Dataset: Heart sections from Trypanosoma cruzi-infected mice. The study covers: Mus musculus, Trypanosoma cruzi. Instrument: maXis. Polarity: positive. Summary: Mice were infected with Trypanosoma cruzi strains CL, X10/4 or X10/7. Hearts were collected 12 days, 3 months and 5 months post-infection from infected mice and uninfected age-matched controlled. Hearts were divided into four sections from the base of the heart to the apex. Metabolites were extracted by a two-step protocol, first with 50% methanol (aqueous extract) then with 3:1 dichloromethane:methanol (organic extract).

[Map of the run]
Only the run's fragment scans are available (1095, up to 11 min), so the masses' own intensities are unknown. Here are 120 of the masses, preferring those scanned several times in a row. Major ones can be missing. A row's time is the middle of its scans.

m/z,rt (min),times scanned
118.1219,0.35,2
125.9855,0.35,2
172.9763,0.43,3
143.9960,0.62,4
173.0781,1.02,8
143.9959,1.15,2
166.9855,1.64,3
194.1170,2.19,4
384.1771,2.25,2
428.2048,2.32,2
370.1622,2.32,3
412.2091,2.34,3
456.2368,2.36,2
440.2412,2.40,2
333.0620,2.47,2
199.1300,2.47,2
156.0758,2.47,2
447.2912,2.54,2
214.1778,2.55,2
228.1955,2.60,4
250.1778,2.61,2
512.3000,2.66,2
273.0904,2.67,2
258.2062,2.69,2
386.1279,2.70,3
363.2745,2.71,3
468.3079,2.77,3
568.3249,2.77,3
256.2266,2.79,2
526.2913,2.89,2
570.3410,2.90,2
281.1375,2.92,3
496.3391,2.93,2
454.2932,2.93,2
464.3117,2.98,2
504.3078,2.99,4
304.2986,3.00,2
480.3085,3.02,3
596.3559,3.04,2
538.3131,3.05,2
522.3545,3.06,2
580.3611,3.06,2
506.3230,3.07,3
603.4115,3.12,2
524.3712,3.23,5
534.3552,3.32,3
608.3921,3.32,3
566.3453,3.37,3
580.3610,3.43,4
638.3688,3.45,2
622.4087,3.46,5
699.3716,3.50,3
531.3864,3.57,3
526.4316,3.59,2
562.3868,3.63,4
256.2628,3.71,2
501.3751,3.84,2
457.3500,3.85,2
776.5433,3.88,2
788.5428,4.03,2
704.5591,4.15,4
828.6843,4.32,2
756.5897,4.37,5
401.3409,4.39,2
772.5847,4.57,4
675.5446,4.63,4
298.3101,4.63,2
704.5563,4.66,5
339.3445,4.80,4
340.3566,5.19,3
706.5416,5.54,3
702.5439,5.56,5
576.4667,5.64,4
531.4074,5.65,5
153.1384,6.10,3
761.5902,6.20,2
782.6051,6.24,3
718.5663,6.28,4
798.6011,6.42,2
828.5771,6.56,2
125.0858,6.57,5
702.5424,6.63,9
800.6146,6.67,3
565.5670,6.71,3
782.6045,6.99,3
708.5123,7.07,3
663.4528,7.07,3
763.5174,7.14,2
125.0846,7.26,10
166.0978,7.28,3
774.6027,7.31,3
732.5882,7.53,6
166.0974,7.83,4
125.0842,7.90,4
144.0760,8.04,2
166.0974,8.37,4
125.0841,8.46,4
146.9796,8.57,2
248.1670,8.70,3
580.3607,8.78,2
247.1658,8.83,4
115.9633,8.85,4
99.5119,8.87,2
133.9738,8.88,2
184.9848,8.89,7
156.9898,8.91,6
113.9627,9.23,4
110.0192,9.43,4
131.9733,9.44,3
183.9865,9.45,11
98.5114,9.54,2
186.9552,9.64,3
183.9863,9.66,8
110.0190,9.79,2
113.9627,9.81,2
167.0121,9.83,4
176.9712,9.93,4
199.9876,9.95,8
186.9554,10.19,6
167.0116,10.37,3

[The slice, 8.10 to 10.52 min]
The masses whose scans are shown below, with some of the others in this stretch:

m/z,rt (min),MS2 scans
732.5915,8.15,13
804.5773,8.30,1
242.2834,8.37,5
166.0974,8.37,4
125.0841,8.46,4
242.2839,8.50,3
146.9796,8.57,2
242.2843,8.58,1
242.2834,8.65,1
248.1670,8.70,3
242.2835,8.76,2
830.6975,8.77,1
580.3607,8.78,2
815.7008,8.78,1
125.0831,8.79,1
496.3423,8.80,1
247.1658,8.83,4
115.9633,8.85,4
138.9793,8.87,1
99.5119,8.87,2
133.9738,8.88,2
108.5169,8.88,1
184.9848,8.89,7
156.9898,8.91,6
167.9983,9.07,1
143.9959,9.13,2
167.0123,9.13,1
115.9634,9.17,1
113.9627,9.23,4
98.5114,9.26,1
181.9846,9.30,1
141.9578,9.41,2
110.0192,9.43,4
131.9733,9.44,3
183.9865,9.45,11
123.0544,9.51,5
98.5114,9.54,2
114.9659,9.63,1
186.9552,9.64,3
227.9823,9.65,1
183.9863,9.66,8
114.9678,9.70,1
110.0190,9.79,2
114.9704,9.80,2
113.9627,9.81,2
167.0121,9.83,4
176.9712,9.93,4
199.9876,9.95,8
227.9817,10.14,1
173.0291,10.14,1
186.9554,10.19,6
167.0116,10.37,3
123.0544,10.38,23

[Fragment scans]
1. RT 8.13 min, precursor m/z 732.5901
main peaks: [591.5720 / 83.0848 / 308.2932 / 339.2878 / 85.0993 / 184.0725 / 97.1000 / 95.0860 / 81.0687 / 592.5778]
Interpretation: Ion formula probably C41H83NO7P+. Likely class: Glycerophospholipids.
Assigned peaks:
  81.0687 C6H9+
  83.0848 C6H11+
  85.0993 C6H13+
  95.0860 C7H11+
  97.1000 C7H13+
  308.2932 C20H38NO+
  339.2878 C21H39O3+
  591.5720 C39H75O3+

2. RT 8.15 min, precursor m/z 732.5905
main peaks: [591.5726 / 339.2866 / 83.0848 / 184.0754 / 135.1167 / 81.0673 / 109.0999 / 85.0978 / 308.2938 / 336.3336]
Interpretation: Ion formula probably C41H83NO7P+. Likely class: Glycerophospholipids.
Assigned peaks:
  83.0848 C6H11+
  109.0999 C8H13+
  135.1167 C10H15+
  308.2938 C20H38NO+
  339.2866 C21H39O3+
  591.5726 C39H75O3+

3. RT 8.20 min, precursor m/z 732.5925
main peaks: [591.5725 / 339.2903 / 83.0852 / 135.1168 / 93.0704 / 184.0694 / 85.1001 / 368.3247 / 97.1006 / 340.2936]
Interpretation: The ion is C41H83NO7P+. Likely class: Glycerophospholipids. A better scan would help confirm this.
Assigned peaks:
  83.0852 C6H11+
  85.1001 C6H13+
  93.0704 C7H9+
  97.1006 C7H13+
  135.1168 C10H15+
  591.5725 C39H75O3+

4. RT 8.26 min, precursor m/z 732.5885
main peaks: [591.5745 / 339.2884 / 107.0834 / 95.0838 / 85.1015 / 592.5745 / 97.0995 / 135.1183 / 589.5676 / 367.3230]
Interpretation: Ion formula probably C41H83NO7P+. Likely class: Glycerophospholipids.
Assigned peaks:
  85.1015 C6H13+
  95.0838 C7H11+
  97.0995 C7H13+
  107.0834 C8H11+
  339.2884 C21H39O3+
  589.5676 C36H78O3P+

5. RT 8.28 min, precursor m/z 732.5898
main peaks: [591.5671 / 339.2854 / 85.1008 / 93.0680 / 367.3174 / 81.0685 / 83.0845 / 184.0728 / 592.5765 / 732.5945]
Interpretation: Ion formula probably C41H83NO7P+. Likely class: Glycerophospholipids.
Assigned peaks:
  81.0685 C6H9+
  83.0845 C6H11+
  85.1008 C6H13+
  93.0680 C7H9+
  339.2854 C21H39O3+
  367.3174 C23H43O3+
  591.5671 C39H75O3+
  732.5945 C41H83NO7P+ precursor

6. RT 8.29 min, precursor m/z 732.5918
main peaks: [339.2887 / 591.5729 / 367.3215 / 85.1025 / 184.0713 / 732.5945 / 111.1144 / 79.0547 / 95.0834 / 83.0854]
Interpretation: Ion formula probably C41H83NO7P+. Likely class: Glycerophospholipids.
Assigned peaks:
  79.0547 C6H7+
  83.0854 C6H11+
  95.0834 C7H11+
  339.2887 C21H39O3+
  591.5729 C39H75O3+
  732.5945 C41H83NO7P+ precursor

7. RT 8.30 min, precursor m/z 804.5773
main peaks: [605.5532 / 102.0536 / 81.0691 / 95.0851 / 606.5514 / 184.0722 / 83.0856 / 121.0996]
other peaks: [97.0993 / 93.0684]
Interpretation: Ion C43H83NO10P+, likely [M+H]+ of C43H82NO10P; structure open. Likely class: Glycerophospholipids.
Assigned peaks:
  81.0691 C6H9+
  83.0856 C6H11+
  93.0684 C7H9+
  95.0851 C7H11+
  97.0993 C7H13+
  102.0536 C4H8NO2+
  121.0996 C9H13+

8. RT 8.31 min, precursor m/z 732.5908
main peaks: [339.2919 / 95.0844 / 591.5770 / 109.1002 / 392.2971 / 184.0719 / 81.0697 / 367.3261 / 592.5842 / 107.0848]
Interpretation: Ion formula probably C41H83NO7P+. Likely class: Glycerophospholipids.
Assigned peaks:
  81.0697 C6H9+
  95.0844 C7H11+
  107.0848 C8H11+
  109.1002 C8H13+

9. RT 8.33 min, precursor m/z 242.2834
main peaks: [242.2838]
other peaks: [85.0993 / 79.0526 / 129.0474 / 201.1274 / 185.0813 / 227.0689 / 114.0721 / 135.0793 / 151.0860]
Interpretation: Ion formula probably C16H36N+.

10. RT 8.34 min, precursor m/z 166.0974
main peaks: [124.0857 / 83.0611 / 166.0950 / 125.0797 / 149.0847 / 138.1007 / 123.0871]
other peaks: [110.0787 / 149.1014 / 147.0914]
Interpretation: Ion C8H12N3O+, likely [M+H]+ of C8H11N3O; structure open. A better scan would help confirm this.
Assigned peaks:
  83.0611 C4H7N2+ (C4H5NO lost)
  124.0857 C6H10N3+ (C2H2O lost)
  138.1007 C7H12N3+ (CO lost)
  166.0950 C8H12N3O+ precursor
Candidates for C8H11N3O [M+H]+, with the chance of each:
  N-(2,5-dimethylpyrimidin-4-yl)acetamide, CC(=O)Nc1nc(C)ncc1C (in silico) 0.07
  CC(=O)Nc1cnc(C)nc1C (in silico) 0.03
  CC(=O)Nc1nc(C)cnc1C (in silico) 0.03
  not listed 0.87

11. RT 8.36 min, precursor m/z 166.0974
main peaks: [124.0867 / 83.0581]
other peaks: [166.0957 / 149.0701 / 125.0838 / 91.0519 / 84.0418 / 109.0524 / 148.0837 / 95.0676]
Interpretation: Ion C8H12N3O+, likely [M+H]+ of C8H11N3O; structure open. A better scan would help confirm this.
Assigned peaks:
  124.0867 C6H10N3+ (C2H2O lost)
  149.0701 C8H9N2O+ (NH3 lost)
  166.0957 C8H12N3O+ precursor

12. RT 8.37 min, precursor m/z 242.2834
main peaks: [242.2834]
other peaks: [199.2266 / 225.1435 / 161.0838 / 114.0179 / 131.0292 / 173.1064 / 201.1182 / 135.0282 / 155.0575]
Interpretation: Ion formula probably C16H36N+. A better scan would help confirm this.

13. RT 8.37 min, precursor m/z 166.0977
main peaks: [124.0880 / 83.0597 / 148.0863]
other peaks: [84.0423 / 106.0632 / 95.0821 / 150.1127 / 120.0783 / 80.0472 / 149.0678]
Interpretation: Ion formula probably C8H12N3O+. A better scan would help confirm this.

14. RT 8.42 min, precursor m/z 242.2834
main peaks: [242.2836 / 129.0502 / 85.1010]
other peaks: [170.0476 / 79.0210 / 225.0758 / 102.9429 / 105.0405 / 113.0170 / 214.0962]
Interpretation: Ion formula probably C16H36N+.

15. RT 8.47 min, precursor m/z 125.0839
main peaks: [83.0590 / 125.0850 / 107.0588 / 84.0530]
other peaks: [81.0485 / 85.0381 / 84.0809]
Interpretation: Fragments with one fitting formula: 84.0809 C5H10N+.

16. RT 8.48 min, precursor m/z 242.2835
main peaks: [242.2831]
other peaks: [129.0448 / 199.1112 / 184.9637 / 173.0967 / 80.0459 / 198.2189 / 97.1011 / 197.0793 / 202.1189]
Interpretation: Ion formula probably C16H36N+.

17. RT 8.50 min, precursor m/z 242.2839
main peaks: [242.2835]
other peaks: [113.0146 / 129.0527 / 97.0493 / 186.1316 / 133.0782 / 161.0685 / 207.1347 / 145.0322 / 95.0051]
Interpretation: Ion formula probably C16H36N+.

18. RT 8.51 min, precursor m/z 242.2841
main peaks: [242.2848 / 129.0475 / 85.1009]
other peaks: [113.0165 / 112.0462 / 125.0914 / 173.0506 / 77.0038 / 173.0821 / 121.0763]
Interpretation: Ion formula probably C16H36N+.

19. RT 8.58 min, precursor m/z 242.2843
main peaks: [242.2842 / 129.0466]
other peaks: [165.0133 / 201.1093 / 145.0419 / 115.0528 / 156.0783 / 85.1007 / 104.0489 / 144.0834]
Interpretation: Ion formula probably C16H36N+.

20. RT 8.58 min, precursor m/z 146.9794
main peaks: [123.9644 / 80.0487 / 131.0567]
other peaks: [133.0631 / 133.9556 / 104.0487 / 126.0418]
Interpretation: Reads as inorganic or metal-containing ion.

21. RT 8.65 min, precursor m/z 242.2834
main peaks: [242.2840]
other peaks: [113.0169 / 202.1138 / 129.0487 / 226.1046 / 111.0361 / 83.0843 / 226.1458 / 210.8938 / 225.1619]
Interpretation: The ion is C16H36N+. A better scan would help confirm this.

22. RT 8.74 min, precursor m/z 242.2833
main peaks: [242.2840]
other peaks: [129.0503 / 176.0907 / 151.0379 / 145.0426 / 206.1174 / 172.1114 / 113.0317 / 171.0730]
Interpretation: The ion is C16H36N+. A better scan would help confirm this.

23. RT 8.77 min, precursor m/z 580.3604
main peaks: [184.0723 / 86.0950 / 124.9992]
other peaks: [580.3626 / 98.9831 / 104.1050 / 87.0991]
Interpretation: Ion C28H55NO9P+, likely [M+H]+ of C28H54NO9P; structure open. Likely class: Glycerophospholipids.
Assigned peaks:
  86.0950 C5H12N+
  98.9831 H4O4P+
  104.1050 C5H14NO+
  580.3626 C28H55NO9P+ precursor

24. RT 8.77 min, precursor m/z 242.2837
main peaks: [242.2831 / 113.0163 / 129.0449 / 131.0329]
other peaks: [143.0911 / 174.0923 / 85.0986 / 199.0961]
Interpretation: Ion formula probably C16H36N+.

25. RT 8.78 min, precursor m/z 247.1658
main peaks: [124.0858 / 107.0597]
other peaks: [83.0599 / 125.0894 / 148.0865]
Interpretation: Ion formula probably C12H19N6+.
Assigned peaks:
  83.0599 C4H7N2+
  107.0597 C6H7N2+
  124.0858 C6H10N3+
  148.0865 C8H10N3+ (C4H9N3 lost)

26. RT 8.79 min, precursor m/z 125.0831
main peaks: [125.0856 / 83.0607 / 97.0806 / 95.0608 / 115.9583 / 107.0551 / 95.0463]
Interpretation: Fragments with one fitting formula: 95.0608 C5H7N2+, 83.0607 C4H7N2+.

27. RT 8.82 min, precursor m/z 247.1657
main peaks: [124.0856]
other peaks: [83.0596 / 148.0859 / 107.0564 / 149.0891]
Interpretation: Ion formula probably C12H19N6+.
Assigned peaks:
  83.0596 C4H7N2+
  124.0856 C6H10N3+
  148.0859 C8H10N3+ (C4H9N3 lost)

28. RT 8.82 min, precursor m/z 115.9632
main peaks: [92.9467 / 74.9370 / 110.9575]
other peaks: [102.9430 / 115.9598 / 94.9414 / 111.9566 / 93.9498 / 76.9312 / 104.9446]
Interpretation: Reads as inorganic or metal-containing ion.

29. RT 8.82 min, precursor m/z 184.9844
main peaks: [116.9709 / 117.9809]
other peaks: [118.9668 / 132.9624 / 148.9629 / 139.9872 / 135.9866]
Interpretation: Reads as inorganic or metal-containing ion.

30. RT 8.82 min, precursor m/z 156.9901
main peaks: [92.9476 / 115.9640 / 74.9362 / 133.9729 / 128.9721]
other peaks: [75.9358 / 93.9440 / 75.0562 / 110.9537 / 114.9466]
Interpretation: Reads as inorganic or metal-containing ion.

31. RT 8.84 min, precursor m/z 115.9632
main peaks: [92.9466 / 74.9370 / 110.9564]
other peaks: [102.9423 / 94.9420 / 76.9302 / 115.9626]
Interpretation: Reads as inorganic or metal-containing ion.

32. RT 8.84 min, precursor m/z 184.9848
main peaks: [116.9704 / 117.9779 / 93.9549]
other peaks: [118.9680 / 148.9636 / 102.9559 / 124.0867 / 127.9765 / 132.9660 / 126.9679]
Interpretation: Reads as inorganic or metal-containing ion.

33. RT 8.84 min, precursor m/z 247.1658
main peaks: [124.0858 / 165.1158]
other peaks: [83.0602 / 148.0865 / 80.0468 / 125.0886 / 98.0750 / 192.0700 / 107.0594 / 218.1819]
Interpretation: The ion is C12H19N6+. A better scan would help confirm this.
Assigned peaks:
  83.0602 C4H7N2+
  107.0594 C6H7N2+
  124.0858 C6H10N3+
  148.0865 C8H10N3+ (C4H9N3 lost)

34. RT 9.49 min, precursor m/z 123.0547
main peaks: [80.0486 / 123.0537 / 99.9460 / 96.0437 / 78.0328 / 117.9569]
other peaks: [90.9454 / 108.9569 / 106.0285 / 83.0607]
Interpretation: Nicotinamide, NC(=O)c1cccnc1; C6H6N2O, [M+H]+. No standard was run. Likely class: Pyridines and derivatives.
Assigned peaks:
  78.0328 C5H4N+ (CH3NO lost)
  80.0486 C5H6N+ (HNCO lost)
  96.0437 C5H6NO+ (HCN lost)
  106.0285 C6H4NO+ (NH3 lost)
  123.0537 C6H7N2O+ precursor
Candidates for C6H6N2O [M+H]+, with the chance of each:
  Nicotinamide, NC(=O)c1cccnc1 0.95
  not listed 0.05

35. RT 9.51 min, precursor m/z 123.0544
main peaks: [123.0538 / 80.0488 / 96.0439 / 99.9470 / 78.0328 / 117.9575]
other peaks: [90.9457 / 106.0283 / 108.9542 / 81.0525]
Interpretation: Nicotinamide, NC(=O)c1cccnc1; C6H6N2O, [M+H]+. No standard was run. Likely class: Pyridines and derivatives.
Assigned peaks:
  78.0328 C5H4N+ (CH3NO lost)
  80.0488 C5H6N+ (HNCO lost)
  96.0439 C5H6NO+ (HCN lost)
  106.0283 C6H4NO+ (NH3 lost)
  123.0538 C6H7N2O+ precursor
Candidates for C6H6N2O [M+H]+, with the chance of each:
  Nicotinamide, NC(=O)c1cccnc1 0.96
  not listed 0.04

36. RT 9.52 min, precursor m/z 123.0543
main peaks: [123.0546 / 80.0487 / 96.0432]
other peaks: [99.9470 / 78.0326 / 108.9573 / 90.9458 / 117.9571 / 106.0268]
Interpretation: Nicotinamide, NC(=O)c1cccnc1; C6H6N2O, [M+H]+. No standard was run. Likely class: Pyridines and derivatives.
Assigned peaks:
  78.0326 C5H4N+ (CH3NO lost)
  80.0487 C5H6N+ (HNCO lost)
  96.0432 C5H6NO+ (HCN lost)
  106.0268 C6H4NO+ (NH3 lost)
  123.0546 C6H7N2O+ precursor
Candidates for C6H6N2O [M+H]+, with the chance of each:
  Nicotinamide, NC(=O)c1cccnc1 0.96
  not listed 0.04

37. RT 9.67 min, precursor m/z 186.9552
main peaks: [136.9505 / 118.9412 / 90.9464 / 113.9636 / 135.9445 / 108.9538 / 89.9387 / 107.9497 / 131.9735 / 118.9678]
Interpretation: Reads as inorganic or metal-containing ion. A better scan would help confirm this.

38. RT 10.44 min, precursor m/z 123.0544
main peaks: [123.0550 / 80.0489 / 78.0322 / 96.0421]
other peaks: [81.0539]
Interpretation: Nicotinamide, NC(=O)c1cccnc1; C6H6N2O, [M+H]+. No standard was run. Likely class: Pyridines and derivatives.
Assigned peaks:
  78.0322 C5H4N+ (CH3NO lost)
  80.0489 C5H6N+ (HNCO lost)
  123.0550 C6H7N2O+ precursor
Candidates for C6H6N2O [M+H]+, with the chance of each:
  Nicotinamide, NC(=O)c1cccnc1 0.90
  not listed 0.10

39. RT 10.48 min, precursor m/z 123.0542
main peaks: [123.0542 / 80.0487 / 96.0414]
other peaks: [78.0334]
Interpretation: Nicotinamide, NC(=O)c1cccnc1; C6H6N2O, [M+H]+. No standard was run. Likely class: Pyridines and derivatives.
Assigned peaks:
  78.0334 C5H4N+ (CH3NO lost)
  80.0487 C5H6N+ (HNCO lost)
  123.0542 C6H7N2O+ precursor
Candidates for C6H6N2O [M+H]+, with the chance of each:
  Nicotinamide, NC(=O)c1cccnc1 0.90
  not listed 0.10

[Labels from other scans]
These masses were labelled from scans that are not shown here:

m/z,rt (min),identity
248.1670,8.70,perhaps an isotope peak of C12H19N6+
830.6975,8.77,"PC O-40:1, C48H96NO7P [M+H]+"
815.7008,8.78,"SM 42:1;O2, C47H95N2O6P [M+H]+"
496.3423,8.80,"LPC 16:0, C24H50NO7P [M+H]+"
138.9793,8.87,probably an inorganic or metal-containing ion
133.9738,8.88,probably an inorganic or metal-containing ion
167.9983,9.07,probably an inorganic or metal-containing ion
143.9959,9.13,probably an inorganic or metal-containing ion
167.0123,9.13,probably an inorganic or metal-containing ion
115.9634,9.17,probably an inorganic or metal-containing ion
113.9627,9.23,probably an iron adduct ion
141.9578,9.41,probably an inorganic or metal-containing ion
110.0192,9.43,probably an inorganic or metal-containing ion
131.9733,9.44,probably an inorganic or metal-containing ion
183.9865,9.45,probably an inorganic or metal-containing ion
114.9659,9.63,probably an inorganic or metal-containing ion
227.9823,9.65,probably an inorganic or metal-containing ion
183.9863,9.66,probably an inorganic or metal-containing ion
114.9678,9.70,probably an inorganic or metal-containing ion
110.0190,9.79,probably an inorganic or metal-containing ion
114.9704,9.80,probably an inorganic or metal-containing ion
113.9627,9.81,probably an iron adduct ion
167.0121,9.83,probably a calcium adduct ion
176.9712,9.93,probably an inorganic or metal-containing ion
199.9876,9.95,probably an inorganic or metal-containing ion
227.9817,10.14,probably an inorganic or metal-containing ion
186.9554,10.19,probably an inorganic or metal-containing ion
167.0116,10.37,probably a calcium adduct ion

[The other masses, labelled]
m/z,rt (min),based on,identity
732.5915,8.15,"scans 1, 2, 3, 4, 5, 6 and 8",tentatively C41H83NO7P+
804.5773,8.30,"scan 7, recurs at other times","probably C43H82NO10P [M+H]+ (perhaps background, or a peak's tail)"
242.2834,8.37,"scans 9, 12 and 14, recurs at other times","tentatively C16H36N+ (perhaps background, or a peak's tail)"
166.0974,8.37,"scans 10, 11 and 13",probably C8H11N3O [M+H]+
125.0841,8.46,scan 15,no label
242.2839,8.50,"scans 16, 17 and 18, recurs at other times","tentatively C16H36N+ (perhaps background, or a peak's tail)"
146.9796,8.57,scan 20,probably an inorganic or metal-containing ion
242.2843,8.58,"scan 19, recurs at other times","tentatively C16H36N+ (perhaps background, or a peak's tail)"
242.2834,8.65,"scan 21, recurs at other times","probably C16H36N+ (perhaps background, or a peak's tail)"
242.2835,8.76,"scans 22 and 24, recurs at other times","probably C16H36N+ (perhaps background, or a peak's tail)"
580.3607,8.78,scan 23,probably C28H54NO9P [M+H]+
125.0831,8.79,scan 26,no label
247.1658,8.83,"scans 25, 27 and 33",tentatively C12H19N6+
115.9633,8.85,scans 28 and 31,probably an inorganic or metal-containing ion
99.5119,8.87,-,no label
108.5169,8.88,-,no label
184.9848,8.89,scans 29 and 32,probably an inorganic or metal-containing ion
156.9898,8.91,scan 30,probably an inorganic or metal-containing ion
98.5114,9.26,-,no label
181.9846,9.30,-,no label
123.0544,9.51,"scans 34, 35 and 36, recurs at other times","Nicotinamide, C6H6N2O [M+H]+ (perhaps background, or a peak's tail)"
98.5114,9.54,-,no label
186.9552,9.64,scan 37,probably an inorganic or metal-containing ion
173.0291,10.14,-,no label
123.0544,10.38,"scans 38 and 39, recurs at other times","Nicotinamide, C6H6N2O [M+H]+ (perhaps background, or a peak's tail)"